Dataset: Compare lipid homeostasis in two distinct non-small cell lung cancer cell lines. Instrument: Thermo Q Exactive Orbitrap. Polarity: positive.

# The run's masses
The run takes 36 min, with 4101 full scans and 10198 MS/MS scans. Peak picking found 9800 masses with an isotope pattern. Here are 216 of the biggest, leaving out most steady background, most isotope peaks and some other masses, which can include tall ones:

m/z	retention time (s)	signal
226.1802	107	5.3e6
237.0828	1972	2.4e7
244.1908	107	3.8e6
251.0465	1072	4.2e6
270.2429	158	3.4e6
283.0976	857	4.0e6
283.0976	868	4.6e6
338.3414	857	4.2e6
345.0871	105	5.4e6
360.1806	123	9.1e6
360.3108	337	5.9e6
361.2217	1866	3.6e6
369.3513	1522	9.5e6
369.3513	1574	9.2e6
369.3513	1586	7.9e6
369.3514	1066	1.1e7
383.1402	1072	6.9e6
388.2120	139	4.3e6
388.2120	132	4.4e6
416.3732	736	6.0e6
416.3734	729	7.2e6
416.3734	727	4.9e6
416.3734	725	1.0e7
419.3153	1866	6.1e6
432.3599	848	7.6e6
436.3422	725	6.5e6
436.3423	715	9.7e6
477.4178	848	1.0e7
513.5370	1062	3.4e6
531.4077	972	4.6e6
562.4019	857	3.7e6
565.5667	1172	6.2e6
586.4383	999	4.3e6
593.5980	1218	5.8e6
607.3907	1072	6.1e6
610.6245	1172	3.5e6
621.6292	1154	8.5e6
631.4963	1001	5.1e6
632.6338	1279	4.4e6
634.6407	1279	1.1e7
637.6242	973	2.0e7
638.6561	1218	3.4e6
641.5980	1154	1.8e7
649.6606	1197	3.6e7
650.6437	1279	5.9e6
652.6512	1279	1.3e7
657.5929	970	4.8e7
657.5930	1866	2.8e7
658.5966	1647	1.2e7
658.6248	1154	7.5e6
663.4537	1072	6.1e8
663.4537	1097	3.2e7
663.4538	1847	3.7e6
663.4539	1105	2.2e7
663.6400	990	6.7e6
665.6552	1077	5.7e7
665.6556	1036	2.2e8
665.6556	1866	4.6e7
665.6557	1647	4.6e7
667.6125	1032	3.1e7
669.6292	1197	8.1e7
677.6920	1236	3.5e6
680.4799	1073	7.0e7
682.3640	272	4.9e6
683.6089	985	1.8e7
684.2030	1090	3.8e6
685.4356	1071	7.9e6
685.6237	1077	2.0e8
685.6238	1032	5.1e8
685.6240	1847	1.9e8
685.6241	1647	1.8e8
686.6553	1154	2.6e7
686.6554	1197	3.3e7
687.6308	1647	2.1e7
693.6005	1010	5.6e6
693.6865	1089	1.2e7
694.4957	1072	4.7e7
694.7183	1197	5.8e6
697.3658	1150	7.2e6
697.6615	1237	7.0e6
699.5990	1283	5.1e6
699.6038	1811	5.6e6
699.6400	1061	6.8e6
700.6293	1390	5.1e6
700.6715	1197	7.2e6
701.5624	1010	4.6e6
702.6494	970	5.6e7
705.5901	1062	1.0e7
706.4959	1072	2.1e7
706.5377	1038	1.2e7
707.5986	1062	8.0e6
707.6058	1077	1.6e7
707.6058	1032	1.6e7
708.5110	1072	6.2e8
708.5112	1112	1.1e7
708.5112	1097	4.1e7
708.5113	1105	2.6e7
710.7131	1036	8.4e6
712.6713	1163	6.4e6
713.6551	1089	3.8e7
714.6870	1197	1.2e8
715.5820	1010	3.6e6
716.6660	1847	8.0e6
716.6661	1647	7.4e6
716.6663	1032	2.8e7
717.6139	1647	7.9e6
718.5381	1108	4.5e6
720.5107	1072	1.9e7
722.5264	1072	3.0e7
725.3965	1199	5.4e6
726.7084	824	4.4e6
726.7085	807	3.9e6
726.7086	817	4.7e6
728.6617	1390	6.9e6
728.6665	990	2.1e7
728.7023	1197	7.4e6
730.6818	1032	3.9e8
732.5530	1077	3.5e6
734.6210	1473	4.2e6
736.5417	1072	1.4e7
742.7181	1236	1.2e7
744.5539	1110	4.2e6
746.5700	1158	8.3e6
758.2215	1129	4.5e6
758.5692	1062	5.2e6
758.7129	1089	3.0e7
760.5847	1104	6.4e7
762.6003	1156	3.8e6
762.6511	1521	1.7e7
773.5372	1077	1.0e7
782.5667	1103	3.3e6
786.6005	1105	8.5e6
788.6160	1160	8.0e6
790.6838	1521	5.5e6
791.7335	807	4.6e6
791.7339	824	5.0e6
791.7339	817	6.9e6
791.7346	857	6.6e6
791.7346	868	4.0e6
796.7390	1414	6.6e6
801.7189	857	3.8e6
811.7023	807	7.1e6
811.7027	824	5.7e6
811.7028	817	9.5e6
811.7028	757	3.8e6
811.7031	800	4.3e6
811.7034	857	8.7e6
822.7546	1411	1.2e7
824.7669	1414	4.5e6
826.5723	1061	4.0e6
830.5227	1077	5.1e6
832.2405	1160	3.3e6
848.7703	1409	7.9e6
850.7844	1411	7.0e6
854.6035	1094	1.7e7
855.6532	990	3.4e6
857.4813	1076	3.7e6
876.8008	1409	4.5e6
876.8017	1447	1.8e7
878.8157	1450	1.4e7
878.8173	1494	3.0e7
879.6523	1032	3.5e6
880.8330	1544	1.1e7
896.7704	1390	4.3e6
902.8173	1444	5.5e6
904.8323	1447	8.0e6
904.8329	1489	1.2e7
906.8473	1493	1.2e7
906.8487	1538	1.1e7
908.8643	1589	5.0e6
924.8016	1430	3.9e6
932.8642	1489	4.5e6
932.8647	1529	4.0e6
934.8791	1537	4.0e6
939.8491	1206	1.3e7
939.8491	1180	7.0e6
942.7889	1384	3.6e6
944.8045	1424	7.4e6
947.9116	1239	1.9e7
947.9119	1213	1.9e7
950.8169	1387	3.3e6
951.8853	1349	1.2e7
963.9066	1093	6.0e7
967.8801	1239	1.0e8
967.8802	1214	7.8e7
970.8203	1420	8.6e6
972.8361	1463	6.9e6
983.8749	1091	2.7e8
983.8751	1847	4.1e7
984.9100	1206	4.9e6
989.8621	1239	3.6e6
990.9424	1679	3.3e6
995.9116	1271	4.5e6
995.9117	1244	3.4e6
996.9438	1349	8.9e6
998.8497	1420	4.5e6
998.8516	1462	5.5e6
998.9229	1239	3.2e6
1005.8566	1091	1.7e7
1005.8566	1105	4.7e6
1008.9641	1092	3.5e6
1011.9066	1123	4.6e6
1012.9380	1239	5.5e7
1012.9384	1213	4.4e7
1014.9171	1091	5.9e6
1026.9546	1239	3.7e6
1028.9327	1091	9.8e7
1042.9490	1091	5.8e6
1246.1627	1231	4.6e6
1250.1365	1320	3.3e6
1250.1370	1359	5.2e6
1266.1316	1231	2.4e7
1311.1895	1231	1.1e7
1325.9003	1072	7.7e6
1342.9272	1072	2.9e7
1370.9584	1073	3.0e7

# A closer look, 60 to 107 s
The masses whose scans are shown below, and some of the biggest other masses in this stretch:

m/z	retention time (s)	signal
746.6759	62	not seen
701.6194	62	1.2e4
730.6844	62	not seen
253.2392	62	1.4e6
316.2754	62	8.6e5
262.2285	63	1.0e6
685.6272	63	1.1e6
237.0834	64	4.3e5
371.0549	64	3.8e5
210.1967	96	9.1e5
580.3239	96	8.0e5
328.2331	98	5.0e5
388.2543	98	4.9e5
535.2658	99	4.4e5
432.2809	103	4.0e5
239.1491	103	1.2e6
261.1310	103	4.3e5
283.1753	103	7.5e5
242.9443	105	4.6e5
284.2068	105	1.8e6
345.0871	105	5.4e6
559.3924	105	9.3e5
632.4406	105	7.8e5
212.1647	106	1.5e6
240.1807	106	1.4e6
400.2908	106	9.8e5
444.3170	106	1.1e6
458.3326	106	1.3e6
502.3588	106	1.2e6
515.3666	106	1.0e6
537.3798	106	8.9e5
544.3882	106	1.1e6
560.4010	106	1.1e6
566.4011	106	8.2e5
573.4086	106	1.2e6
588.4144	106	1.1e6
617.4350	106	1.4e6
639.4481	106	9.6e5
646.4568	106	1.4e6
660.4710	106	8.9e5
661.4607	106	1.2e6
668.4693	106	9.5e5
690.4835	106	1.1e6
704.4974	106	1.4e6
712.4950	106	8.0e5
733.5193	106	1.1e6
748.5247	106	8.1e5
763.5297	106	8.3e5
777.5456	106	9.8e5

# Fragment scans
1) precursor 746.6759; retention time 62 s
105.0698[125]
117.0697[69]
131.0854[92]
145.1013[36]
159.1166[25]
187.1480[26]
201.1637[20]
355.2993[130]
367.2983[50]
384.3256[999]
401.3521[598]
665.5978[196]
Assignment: Fragments with one fitting formula: 131.0854 C10H11+, 117.0697 C9H9+, 105.0698 C8H9+. Ranked ion formulas (unconfirmed): C46H88N3O4+, score 0.37.

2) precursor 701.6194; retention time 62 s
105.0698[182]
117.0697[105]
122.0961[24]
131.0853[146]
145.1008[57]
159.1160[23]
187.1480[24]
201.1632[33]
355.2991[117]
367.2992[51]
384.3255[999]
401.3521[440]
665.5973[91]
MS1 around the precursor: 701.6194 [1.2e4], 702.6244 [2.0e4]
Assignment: Fragments with one fitting formula: 145.1008 C11H13+, 131.0853 C10H11+, 117.0697 C9H9+, 105.0698 C8H9+.

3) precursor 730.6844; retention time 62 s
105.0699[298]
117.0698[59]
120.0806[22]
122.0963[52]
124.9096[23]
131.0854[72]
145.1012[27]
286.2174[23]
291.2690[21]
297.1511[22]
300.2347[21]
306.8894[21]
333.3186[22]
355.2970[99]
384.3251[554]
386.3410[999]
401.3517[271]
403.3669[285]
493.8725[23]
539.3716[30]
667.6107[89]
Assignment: Fragments with one fitting formula: 131.0854 C10H11+, 122.0963 C8H12N+, 117.0698 C9H9+, 105.0699 C8H9+. Ranked ion formulas (unconfirmed): C46H88N3O3+, score 0.30.

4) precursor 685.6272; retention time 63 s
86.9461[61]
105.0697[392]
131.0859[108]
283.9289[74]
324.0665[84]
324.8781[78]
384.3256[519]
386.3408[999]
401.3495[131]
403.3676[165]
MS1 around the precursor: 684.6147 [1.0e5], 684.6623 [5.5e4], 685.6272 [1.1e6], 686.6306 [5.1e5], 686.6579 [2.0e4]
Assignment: Best ion formula, uncertain: C44H81N2O3+.
Candidates for C44H80N2O3 [M+H]+, with the chance of each:
- CCCCCCCCCCCCCCCCCC(=O)NCc1cccc(CNC(=O)CCCCCCCCCCC(O)CCCCCC)c1 0.15
- CCCCCCCCCCCCCCCCCC(=O)NCc1ccc(CNC(=O)CCCCCCCCCCC(O)CCCCCC)cc1 (in silico) 0.04
- something else 0.81
Annotated peaks:
- 105.0697 C8H9+
- 131.0859 C10H11+
- 384.3256 C26H42NO+
- 386.3408 C26H44NO+
- 403.3676 C26H47N2O+

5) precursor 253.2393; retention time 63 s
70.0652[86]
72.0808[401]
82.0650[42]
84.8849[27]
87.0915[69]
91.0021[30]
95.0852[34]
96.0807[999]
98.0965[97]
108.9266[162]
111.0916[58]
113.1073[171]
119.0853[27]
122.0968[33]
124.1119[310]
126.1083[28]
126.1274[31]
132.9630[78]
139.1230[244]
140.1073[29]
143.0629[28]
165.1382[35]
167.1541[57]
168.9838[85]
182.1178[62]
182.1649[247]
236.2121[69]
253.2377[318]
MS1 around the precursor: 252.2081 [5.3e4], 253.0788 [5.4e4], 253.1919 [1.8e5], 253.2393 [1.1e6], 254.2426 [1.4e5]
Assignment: Ranked ion formulas (unconfirmed): C14H29N4+, score 0.72. Top candidate: [M+H]+ of C14H28N4. Under C14H29N4+: assigned ions: 236.2121 C14H26N3+, 182.1649 C10H20N3+, 167.1541 C10H19N2+, 139.1230 C8H15N2+, 124.1119 C8H14N+, 113.1073 C6H13N2+, 111.0916 C6H11N2+, 98.0965 C6H12N+, 96.0807 C6H10N+, 87.0915 C4H11N2+, 82.0650 C5H8N+, 72.0808 C4H10N+, 70.0652 C4H8N+.

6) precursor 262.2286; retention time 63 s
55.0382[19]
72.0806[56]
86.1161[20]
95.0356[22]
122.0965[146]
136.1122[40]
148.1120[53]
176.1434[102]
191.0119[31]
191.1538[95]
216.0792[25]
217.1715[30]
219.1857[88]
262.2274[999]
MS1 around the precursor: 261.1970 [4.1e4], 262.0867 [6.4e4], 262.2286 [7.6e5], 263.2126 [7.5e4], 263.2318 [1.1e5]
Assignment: Mass differences fit C2H7N to 217.1715. Fragments with one fitting formula: 148.1120 C10H14N+, 136.1122 C9H14N+, 122.0965 C8H12N+, 72.0806 C4H10N+. Ranked ion formulas (unconfirmed): C16H28N3+, score 0.37.

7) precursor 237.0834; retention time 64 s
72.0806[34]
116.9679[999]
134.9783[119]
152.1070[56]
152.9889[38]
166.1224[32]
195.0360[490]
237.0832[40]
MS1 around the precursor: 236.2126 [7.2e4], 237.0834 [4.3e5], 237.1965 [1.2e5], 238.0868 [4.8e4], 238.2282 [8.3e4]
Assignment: Likely inorganic or metal-containing ion.

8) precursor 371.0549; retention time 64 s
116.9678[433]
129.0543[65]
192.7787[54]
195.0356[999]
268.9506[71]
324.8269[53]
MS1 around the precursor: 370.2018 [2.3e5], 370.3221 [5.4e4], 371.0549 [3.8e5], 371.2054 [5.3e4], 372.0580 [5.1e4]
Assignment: Likely metal adduct ion.

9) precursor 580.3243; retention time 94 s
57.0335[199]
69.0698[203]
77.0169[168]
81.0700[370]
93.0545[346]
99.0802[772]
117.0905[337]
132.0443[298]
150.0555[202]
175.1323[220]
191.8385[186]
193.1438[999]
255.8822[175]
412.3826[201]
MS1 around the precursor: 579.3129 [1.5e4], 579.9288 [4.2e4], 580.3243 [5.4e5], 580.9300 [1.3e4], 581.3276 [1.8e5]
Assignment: Fragments with one fitting formula: 99.0802 C6H11O+, 93.0545 C3H9O3+, 81.0700 C6H9+, 69.0698 C5H9+, 57.0335 C3H5O+.

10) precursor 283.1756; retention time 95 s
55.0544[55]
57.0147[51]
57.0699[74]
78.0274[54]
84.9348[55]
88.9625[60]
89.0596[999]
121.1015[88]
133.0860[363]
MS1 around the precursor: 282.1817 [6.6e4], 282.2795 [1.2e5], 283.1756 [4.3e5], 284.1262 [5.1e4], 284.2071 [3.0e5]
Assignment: C12H26O7, seen as [M+H]+; assigned to Hexaethylene glycol, OCCOCCOCCOCCOCCOCCO. Class: Organooxygen compounds.
Candidates for C12H26O7 [M+H]+, with the chance of each:
- Hexaethylene glycol, OCCOCCOCCOCCOCCOCCO 0.92
- something else 0.08
Annotated peaks:
- 55.0544 C4H7+
- 57.0699 C4H9+
- 89.0596 C4H9O2+ from *CCOCCO
- 121.1015 C9H13+
- 133.0860 C6H13O3+ from *CCOCCOCCO

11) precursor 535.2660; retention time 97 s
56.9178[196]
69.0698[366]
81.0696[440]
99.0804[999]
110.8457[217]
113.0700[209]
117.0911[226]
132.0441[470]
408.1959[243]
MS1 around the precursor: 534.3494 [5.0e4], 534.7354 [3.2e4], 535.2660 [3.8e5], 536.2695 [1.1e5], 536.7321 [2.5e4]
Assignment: Best ion formula, uncertain: C28H35N6O5+.
Annotated peaks:
- 69.0698 C5H9+
- 81.0696 C6H9+
- 99.0804 C6H11O+
- 113.0700 C5H9N2O+
- 117.0911 C6H13O2+
- 132.0441 C8H6NO+

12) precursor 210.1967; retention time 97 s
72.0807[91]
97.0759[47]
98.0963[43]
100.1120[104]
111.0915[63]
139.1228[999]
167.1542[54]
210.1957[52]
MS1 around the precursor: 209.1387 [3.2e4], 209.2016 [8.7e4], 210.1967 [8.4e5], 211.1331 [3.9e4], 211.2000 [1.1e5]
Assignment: The ion is C12H24N3+.
Annotated peaks:
- 72.0807 C4H10N+
- 97.0759 C5H9N2+
- 98.0963 C6H12N+
- 100.1120 C6H14N+
- 111.0915 C6H11N2+
- 139.1228 C8H15N2+
- 167.1542 C10H19N2+
- 210.1957 precursor

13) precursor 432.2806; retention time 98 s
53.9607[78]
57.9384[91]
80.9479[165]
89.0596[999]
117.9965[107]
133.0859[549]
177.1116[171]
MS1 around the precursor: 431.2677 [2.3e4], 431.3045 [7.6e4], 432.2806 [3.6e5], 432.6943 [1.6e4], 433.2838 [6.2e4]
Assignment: [M+NH4]+ of C18H38O10, probably Nonaethylene glycol, OCCOCCOCCOCCOCCOCCOCCOCCOCCO.
Candidates for C18H38O10 [M+NH4]+, with the chance of each:
- Nonaethylene glycol, OCCOCCOCCOCCOCCOCCOCCOCCOCCO 0.84
- something else 0.16
Annotated peaks:
- 89.0596 C4H9O2+ from *CCOCCO
- 133.0859 C6H13O3+ from *CCOCCOCCO
- 177.1116 C8H17O4+ from *CCOCCOCCOCCO

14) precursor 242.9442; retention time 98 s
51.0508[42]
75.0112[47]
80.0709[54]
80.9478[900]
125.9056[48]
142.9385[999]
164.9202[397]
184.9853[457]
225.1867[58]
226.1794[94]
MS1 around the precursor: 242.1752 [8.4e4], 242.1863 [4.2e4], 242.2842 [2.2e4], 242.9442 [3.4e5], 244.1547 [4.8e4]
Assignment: Likely inorganic or metal-containing ion.

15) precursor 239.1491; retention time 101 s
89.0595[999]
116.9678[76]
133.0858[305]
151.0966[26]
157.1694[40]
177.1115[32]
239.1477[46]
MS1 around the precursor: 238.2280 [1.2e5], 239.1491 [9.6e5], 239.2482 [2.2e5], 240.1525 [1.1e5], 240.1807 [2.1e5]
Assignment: [M+H]+ of C10H22O6, probably pentaethylene glycol, OCCOCCOCCOCCOCCO. Class: Organooxygen compounds.
Candidates for C10H22O6 [M+H]+, with the chance of each:
- pentaethylene glycol, OCCOCCOCCOCCOCCO 0.89
- something else 0.11
Annotated peaks:
- 89.0595 C4H9O2+ from *CCOCCO
- 133.0858 C6H13O3+ from *CCOCCOCCO
- 239.1477 precursor

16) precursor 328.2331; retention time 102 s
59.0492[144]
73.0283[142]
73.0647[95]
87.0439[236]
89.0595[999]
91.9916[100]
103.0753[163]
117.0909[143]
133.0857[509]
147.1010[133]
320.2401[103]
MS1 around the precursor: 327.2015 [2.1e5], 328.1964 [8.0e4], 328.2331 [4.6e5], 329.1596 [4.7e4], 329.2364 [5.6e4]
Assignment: Tentatively COCCOCCOCCOCCOCCOCCOC (C14H30O7, [M+NH4]+). Class: Organooxygen compounds.
Candidates for C14H30O7 [M+NH4]+, with the chance of each:
- COCCOCCOCCOCCOCCOCCOC 0.57
- something else 0.43
Annotated peaks:
- 59.0492 C3H7O+
- 73.0283 C3H5O2+
- 73.0647 C4H9O+
- 87.0439 C4H7O2+
- 89.0595 C4H9O2+
- 103.0753 C5H11O2+
- 117.0909 C6H13O2+
- 133.0857 C6H13O3+
- 147.1010 C7H15O3+

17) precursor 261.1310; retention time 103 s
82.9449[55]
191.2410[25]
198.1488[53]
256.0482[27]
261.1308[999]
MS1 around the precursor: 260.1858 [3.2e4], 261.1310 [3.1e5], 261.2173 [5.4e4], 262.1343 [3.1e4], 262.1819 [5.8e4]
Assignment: Elutes with scan 15, and the two masses fit one molecule, C10H22O6, as [M+H]+ there and [M+Na]+ here. That would make the ion C10H22NaO6+.

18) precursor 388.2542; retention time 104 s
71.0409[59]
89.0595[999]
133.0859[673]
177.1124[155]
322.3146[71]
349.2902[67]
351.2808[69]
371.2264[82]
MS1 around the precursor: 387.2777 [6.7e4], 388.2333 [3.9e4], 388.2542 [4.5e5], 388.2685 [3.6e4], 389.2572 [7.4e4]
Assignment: [M+NH4]+ of C16H34O9, probably Octaethylene glycol, OCCOCCOCCOCCOCCOCCOCCOCCO. Class: Organooxygen compounds.
Candidates for C16H34O9 [M+NH4]+, with the chance of each:
- Octaethylene glycol, OCCOCCOCCOCCOCCOCCOCCOCCO 0.90
- something else 0.10
Annotated peaks:
- 89.0595 C4H9O2+ from *CCOCCO
- 133.0859 C6H13O3+ from *CCOCCOCCO
- 177.1124 C8H17O4+ from *CCOCCOCCOCCO
- 371.2264 C16H35O9+

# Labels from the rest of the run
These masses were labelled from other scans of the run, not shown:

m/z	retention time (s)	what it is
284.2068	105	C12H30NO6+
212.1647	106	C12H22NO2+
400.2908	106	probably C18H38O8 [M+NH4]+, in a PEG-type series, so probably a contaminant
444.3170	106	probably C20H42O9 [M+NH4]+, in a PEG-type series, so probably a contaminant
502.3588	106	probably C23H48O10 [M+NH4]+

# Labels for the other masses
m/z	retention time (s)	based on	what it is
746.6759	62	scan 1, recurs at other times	unlabelled (perhaps background, or a peak's tail)
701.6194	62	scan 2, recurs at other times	unlabelled (perhaps background, or a peak's tail)
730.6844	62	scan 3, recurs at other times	unlabelled (perhaps background, or a peak's tail)
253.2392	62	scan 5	unlabelled
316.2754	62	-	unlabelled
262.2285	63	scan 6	unlabelled
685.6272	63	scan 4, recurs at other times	tentatively C44H81N2O3+ (perhaps background, or a peak's tail)
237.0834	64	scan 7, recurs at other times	probably an inorganic or metal-containing ion (perhaps background, or a peak's tail)
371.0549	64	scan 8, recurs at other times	probably a metal adduct ion (perhaps background, or a peak's tail)
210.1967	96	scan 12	C12H24N3+
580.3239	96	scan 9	unlabelled
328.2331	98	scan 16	tentatively COCCOCCOCCOCCOCCOCCOC, C14H30O7 [M+NH4]+, usually a lab contaminant
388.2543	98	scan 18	likely Octaethylene glycol, C16H34O9 [M+NH4]+, usually a lab contaminant
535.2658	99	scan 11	tentatively C28H35N6O5+
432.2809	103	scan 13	likely Nonaethylene glycol, C18H38O10 [M+NH4]+, usually a lab contaminant
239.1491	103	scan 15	likely pentaethylene glycol, C10H22O6 [M+H]+, usually a lab contaminant
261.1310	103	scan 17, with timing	probably [M+Na]+ of the molecule that gives 239.1491 (likely pentaethylene glycol), usually a lab contaminant
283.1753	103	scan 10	Hexaethylene glycol, C12H26O7 [M+H]+, usually a lab contaminant
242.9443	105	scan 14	probably an inorganic or metal-containing ion
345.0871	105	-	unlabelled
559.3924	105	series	likely a PEG-type polymer or detergent, one of a series with steps of C2H4O
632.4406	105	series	likely a PEG-type polymer or detergent, one of a series with steps of C2H4O
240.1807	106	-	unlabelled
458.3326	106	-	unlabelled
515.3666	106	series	likely a PEG-type polymer or detergent, one of a series with steps of C2H4O
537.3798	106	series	likely a PEG-type polymer or detergent, one of a series with steps of C2H4O
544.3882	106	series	likely a PEG-type polymer or detergent, one of a series with steps of C2H4O
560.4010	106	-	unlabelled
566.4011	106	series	likely a PEG-type polymer or detergent, one of a series with steps of C2H4O
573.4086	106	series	likely a PEG-type polymer or detergent, one of a series with steps of C2H4O
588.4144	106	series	likely a PEG-type polymer or detergent, one of a series with steps of C2H4O
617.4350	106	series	likely a PEG-type polymer or detergent, one of a series with steps of C2H4O
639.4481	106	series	likely a PEG-type polymer or detergent, one of a series with steps of C2H4O
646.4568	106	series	likely a PEG-type polymer or detergent, one of a series with steps of C2H4O
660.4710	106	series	likely a PEG-type polymer or detergent, one of a series with steps of C2H4O
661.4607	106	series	likely a PEG-type polymer or detergent, one of a series with steps of C2H4O
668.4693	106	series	likely a PEG-type polymer or detergent, one of a series with steps of C2H4O
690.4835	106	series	likely a PEG-type polymer or detergent, one of a series with steps of C2H4O
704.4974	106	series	likely a PEG-type polymer or detergent, one of a series with steps of C2H4O
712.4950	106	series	likely a PEG-type polymer or detergent, one of a series with steps of C2H4O
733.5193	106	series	likely a PEG-type polymer or detergent, one of a series with steps of C2H4O
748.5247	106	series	likely a PEG-type polymer or detergent, one of a series with steps of C2H4O
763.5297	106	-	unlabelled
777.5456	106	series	likely a PEG-type polymer or detergent, one of a series with steps of C2H4O

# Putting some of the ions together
- At 103 s, 2 masses probably come from one molecule, likely pentaethylene glycol (C10H22O6), usually a lab contaminant: 239.1491 [M+H]+ and 261.1310 [M+Na]+.